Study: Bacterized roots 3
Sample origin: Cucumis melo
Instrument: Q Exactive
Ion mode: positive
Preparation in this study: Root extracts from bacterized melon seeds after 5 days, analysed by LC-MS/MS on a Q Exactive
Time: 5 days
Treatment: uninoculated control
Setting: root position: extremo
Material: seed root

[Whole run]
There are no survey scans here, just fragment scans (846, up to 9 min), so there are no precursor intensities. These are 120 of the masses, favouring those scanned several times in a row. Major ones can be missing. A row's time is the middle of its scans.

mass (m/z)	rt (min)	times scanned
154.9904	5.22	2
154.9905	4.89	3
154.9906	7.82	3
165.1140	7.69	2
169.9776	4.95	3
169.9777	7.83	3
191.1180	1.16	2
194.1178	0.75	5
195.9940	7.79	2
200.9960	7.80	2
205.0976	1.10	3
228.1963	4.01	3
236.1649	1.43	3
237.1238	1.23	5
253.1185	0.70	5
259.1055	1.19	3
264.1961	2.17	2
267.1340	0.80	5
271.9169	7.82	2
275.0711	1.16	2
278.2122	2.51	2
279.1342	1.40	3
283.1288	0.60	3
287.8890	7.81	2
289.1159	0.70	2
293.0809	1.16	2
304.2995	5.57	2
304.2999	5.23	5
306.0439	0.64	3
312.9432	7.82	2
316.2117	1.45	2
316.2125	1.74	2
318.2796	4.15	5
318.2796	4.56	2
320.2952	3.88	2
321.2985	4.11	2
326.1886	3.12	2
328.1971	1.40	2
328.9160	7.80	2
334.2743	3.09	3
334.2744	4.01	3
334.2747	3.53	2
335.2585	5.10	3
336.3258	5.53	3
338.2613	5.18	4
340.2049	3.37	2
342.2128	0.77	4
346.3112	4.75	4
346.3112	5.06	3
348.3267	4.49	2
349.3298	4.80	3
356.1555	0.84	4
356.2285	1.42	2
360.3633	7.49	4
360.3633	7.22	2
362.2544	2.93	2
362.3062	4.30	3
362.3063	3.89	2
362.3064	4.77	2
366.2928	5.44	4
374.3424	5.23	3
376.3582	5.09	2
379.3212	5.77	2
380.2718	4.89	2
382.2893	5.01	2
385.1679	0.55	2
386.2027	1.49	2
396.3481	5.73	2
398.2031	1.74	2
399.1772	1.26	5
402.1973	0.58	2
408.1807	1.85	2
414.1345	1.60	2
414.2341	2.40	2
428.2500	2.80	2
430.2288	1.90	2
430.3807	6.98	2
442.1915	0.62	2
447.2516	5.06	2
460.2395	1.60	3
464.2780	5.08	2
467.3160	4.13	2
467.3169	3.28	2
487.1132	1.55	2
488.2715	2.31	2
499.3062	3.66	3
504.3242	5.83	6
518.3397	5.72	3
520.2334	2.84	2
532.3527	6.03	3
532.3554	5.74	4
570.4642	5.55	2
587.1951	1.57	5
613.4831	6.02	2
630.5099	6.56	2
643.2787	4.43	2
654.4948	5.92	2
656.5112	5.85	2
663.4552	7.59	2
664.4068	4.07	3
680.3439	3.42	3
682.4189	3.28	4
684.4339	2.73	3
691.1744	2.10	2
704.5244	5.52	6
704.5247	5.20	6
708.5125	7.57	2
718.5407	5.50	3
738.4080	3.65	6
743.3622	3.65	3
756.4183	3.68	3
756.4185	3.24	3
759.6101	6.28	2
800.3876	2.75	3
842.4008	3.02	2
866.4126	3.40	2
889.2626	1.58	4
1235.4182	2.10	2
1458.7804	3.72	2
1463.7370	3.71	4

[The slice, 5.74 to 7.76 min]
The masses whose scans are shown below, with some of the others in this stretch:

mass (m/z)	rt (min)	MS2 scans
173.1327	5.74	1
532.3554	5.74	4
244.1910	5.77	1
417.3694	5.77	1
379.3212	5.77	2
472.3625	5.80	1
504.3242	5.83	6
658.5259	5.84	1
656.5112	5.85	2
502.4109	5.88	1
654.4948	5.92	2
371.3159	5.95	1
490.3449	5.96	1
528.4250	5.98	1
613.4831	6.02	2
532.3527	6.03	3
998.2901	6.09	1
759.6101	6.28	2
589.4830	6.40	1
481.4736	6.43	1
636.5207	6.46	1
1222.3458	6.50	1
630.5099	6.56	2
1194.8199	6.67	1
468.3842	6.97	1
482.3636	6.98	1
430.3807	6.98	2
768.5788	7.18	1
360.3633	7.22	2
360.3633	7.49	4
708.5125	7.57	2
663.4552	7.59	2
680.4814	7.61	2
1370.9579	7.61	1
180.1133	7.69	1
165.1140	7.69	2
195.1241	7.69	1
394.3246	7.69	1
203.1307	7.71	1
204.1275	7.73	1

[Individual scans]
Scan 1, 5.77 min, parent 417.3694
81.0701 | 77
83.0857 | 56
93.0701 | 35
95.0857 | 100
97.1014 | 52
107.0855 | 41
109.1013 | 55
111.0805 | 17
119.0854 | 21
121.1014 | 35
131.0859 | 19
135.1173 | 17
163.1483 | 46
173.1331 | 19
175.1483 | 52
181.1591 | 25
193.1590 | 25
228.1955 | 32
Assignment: Tentative formulas, best first: C23H49N2O4+, score 0.73. Assuming C23H49N2O4+: assigned product ions: 228.1955 C13H26NO2+, 193.1590 C13H21O+, 181.1591 C12H21O+, 175.1483 C13H19+, 173.1331 C13H17+, 163.1483 C12H19+, 135.1173 C10H15+, 131.0859 C10H11+, 121.1014 C9H13+, 119.0854 C9H11+, 111.0805 C7H11O+, 109.1013 C8H13+, 107.0855 C8H11+, 97.1014 C7H13+, 95.0857 C7H11+, 93.0701 C7H9+, 83.0857 C6H11+, 81.0701 C6H9+. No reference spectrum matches.

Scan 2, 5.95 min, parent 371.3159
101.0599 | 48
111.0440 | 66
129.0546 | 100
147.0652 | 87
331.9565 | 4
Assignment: Likely Di(2-ethylhexyl) adipate, CCCCC(CC)COC(=O)CCCCC(=O)OCC(CC)CCCC (C22H42O4, [M+H]+). Likely class: Fatty Acyls.
Possible structures for C22H42O4 [M+H]+ (probability):
  0.71 Di(2-ethylhexyl) adipate, CCCCC(CC)COC(=O)CCCCC(=O)OCC(CC)CCCC
  0.05 bis(2,2,4-trimethylpentyl) hexanedioate, CC(C)CC(C)(C)COC(=O)CCCCC(=O)OCC(C)(C)CC(C)C
  0.04 Dioctyl adipate, CCCCCCCCOC(=O)CCCCC(=O)OCCCCCCCC
  0.20 not listed
Peak formulas, by exact mass:
  101.0599 = C5H9O2+
  111.0440 = C6H7O2+
  129.0546 = C6H9O3+
  147.0652 = C6H11O4+

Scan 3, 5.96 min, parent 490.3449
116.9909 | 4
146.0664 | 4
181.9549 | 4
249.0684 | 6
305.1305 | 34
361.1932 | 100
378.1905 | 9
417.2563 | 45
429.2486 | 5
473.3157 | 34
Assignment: Tentative composition C29H49NO3P+. Likely class: Benzene and substituted derivatives.
Peak formulas, by exact mass:
  249.0684 = C13H14O3P+
  305.1305 = C17H22O3P+
  361.1932 = C21H30O3P+
  417.2563 = C25H38O3P+ (loss of C4H11N)

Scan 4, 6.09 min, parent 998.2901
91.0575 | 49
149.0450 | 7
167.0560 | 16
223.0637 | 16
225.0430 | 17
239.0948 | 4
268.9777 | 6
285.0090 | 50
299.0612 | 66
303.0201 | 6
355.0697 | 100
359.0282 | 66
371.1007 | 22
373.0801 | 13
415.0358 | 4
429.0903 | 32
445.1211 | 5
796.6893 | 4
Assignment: Reads as siloxane background ion.

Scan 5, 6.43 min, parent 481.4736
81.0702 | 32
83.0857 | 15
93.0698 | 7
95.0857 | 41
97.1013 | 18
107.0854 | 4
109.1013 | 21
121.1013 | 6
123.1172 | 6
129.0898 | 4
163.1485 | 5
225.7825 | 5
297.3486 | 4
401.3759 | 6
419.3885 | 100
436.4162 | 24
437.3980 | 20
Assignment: Neutral losses: C2H7N to 436.4162. Tentative formulas, best first: C30H61N2O2+, score 0.55. If right, neutral C30H60N2O2, [M+H]+. Assuming C30H61N2O2+: peaks explained: 436.4162 C28H54NO2+, 163.1485 C12H19+, 123.1172 C9H15+, 121.1013 C9H13+, 109.1013 C8H13+, 107.0854 C8H11+, 97.1013 C7H13+, 95.0857 C7H11+, 93.0698 C7H9+, 83.0857 C6H11+, 81.0702 C6H9+. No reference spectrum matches.

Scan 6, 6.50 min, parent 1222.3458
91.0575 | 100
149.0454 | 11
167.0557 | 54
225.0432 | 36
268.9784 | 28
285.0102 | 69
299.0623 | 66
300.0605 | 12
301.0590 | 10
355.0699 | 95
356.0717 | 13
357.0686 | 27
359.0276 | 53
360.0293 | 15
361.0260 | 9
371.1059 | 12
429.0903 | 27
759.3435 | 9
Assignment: Reads as siloxane background ion.

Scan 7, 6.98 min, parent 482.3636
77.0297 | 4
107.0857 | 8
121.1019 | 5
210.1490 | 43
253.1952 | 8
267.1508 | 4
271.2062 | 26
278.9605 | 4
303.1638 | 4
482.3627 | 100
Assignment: Tentative composition C31H48NO3+.
Possible structures for C31H47NO3 [M+H]+ (probability):
  0.12 CC12CCC(=O)CC1CCC1C2CCC2(C)C(OCC(=O)NC34CC5CC(CC(C5)C3)C4)CCC12 (in silico)
  0.88 not listed
Peak formulas, by exact mass:
  107.0857 = C8H11+
  121.1019 = C9H13+
  210.1490 = C12H20NO2+
  253.1952 = C19H25+
  271.2062 = C19H27O+
  482.3627 = precursor

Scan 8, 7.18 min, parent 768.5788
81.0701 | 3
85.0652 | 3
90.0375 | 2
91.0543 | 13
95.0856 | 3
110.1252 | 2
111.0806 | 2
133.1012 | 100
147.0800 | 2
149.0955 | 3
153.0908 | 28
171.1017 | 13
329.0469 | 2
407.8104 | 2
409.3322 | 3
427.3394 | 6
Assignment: Ion C47H78NO7+, likely [M+NH4]+ of C47H74O7; structure open.
Possible structures for C47H74O7 [M+NH4]+ (probability):
  0.08 CCCCCCCCCCCCCCCCCC(=O)OCC(O)C1OC(c2ccc(CCC)cc2)OC2C(CCC)OC(c3ccc(CCC)cc3)OC12 (in silico)
  0.05 CCCCCCCCCCCCCCCCCC(=O)OC(CO)C1OC(c2ccc(CCC)cc2)OC2C(CCC)OC(c3ccc(CCC)cc3)OC12 (in silico)
  0.87 not listed
Peak formulas, by exact mass:
  91.0543 = C7H7+
  133.1012 = C10H13+
  153.0908 = C9H13O2+
  171.1017 = C9H15O3+

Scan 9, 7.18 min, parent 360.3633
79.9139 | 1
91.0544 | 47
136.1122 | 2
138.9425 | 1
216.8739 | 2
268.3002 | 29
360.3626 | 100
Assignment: [M]+ of C25H46N; a weak lead is Cetalkonium, CCCCCCCCCCCCCCCC[N+](C)(C)Cc1ccccc1 or something close to it. Likely class: Benzene and substituted derivatives.
Peak formulas, by exact mass:
  91.0544 = C7H7+
  136.1122 = C9H14N+
  268.3002 = C18H38N+ (loss of C7H8)
  360.3626 = precursor

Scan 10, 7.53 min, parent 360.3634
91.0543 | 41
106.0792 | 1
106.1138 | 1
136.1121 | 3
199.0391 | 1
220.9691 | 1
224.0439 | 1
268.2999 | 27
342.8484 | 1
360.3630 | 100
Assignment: [M]+ of C25H46N; a weak lead is Cetalkonium, CCCCCCCCCCCCCCCC[N+](C)(C)Cc1ccccc1 or something close to it. Likely class: Benzene and substituted derivatives.
Peak formulas, by exact mass:
  91.0543 = C7H7+
  136.1121 = C9H14N+
  268.2999 = C18H38N+ (loss of C7H8)
  360.3630 = precursor

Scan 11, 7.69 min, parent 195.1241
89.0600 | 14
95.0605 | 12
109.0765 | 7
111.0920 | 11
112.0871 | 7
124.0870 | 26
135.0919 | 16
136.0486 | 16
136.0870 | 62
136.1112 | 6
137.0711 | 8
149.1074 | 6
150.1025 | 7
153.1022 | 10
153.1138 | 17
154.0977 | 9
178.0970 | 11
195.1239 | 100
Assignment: Tentative composition C9H15N4O+. This spectrum alone may not be enough to confirm it.
Peak formulas, by exact mass:
  95.0605 = C5H7N2+
  109.0765 = C6H9N2+ (loss of C3H6N2O)
  111.0920 = C6H11N2+ (loss of C3H4N2O)
  112.0871 = C5H10N3+ (loss of C4H5NO)
  124.0870 = C6H10N3+ (loss of C3H5NO)
  135.0919 = C8H11N2+ (loss of CH4N2O)
  136.0870 = C7H10N3+ (loss of C2H5NO)
  137.0711 = C7H9N2O+ (loss of C2H6N2)
  150.1025 = C8H12N3+ (loss of CH3NO)
  153.1022 = C8H13N2O+ (loss of CH2N2)
  153.1138 = C7H13N4+ (loss of C2H2O)
  154.0977 = C7H12N3O+ (loss of C2H3N)
  178.0970 = C9H12N3O+ (loss of NH3)
  195.1239 = precursor

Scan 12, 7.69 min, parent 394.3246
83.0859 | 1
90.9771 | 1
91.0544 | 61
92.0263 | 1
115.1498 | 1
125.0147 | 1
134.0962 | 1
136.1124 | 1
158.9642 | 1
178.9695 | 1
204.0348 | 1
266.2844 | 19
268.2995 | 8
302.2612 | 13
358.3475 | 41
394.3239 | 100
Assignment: Tentative composition C25H45ClN+. Likely class: Benzene and substituted derivatives.
Peak formulas, by exact mass:
  91.0544 = C7H7+
  266.2844 = C18H36N+
  268.2995 = C18H38N+
  302.2612 = C18H37ClN+ (loss of C7H8)
  358.3475 = C25H44N+ (loss of HCl)
  394.3239 = precursor

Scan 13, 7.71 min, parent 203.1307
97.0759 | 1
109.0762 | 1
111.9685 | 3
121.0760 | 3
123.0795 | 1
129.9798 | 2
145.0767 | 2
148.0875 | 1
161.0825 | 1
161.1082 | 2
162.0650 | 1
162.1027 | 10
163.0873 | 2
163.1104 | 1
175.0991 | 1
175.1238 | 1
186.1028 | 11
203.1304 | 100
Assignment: Tentative composition C11H15N4+.
Peak formulas, by exact mass:
  97.0759 = C5H9N2+
  109.0762 = C6H9N2+ (loss of C5H6N2)
  121.0760 = C7H9N2+ (loss of C4H6N2)
  145.0767 = C9H9N2+ (loss of C2H6N2)
  148.0875 = C8H10N3+ (loss of C3H5N)
  161.0825 = C8H9N4+ (loss of C3H6)
  161.1082 = C10H13N2+ (loss of CH2N2)
  162.1027 = C9H12N3+ (loss of C2H3N)
  186.1028 = C11H12N3+ (loss of NH3)
  203.1304 = precursor

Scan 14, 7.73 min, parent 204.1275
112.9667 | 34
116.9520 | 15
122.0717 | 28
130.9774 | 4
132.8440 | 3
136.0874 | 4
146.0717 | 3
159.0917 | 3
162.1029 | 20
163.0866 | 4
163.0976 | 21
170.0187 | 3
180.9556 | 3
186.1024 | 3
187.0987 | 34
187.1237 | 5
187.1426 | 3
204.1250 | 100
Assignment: By mass alone: 159.0917 C10H11N2+. Formula: undetermined. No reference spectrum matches.

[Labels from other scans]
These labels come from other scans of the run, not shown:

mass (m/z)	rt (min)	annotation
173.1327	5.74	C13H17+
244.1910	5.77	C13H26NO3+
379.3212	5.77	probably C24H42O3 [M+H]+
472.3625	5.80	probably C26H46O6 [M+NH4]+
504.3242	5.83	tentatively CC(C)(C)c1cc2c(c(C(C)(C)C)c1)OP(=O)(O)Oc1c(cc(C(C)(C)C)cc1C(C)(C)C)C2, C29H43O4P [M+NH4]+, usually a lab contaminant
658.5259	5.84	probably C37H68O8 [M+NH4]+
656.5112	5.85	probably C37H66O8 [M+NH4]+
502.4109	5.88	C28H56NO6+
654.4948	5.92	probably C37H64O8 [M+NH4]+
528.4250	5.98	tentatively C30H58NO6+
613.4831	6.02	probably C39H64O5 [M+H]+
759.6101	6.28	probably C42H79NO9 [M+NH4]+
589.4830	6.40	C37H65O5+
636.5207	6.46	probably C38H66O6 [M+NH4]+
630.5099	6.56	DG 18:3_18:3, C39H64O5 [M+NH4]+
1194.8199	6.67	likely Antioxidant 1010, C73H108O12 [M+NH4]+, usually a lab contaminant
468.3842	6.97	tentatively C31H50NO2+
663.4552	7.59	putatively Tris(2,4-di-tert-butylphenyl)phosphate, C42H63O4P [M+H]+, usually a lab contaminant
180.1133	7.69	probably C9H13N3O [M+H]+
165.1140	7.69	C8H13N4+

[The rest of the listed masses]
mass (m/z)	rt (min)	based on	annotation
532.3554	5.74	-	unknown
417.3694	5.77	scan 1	unknown
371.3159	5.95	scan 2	likely Di(2-ethylhexyl) adipate, C22H42O4 [M+H]+, usually a lab contaminant
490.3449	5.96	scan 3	tentatively C29H49NO3P+
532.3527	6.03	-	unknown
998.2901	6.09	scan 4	probably a siloxane background ion
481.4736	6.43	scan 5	unknown
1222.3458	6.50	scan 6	probably a siloxane background ion
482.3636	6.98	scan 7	tentatively C31H48NO3+
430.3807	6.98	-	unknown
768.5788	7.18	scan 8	probably C47H74O7 [M+NH4]+
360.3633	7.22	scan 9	tentatively Cetalkonium or an isomer, C25H46N [M]+, usually a lab contaminant
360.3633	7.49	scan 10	tentatively Cetalkonium or an isomer, C25H46N [M]+, usually a lab contaminant
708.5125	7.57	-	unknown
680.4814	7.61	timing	probably [M+NH4]+ of the molecule that gives 663.4552 (putatively Tris(2,4-di-tert-butylphenyl)phosphate), usually a lab contaminant
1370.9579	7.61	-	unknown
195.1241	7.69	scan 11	tentatively C9H15N4O+
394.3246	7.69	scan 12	tentatively C25H45ClN+
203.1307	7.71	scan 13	tentatively C11H15N4+
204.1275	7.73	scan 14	unknown

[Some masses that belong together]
- At 7.59 min, 2 masses probably come from one molecule, putatively Tris(2,4-di-tert-butylphenyl)phosphate (C42H63O4P), usually a lab contaminant: 663.4552 [M+H]+ and 680.4814 [M+NH4]+.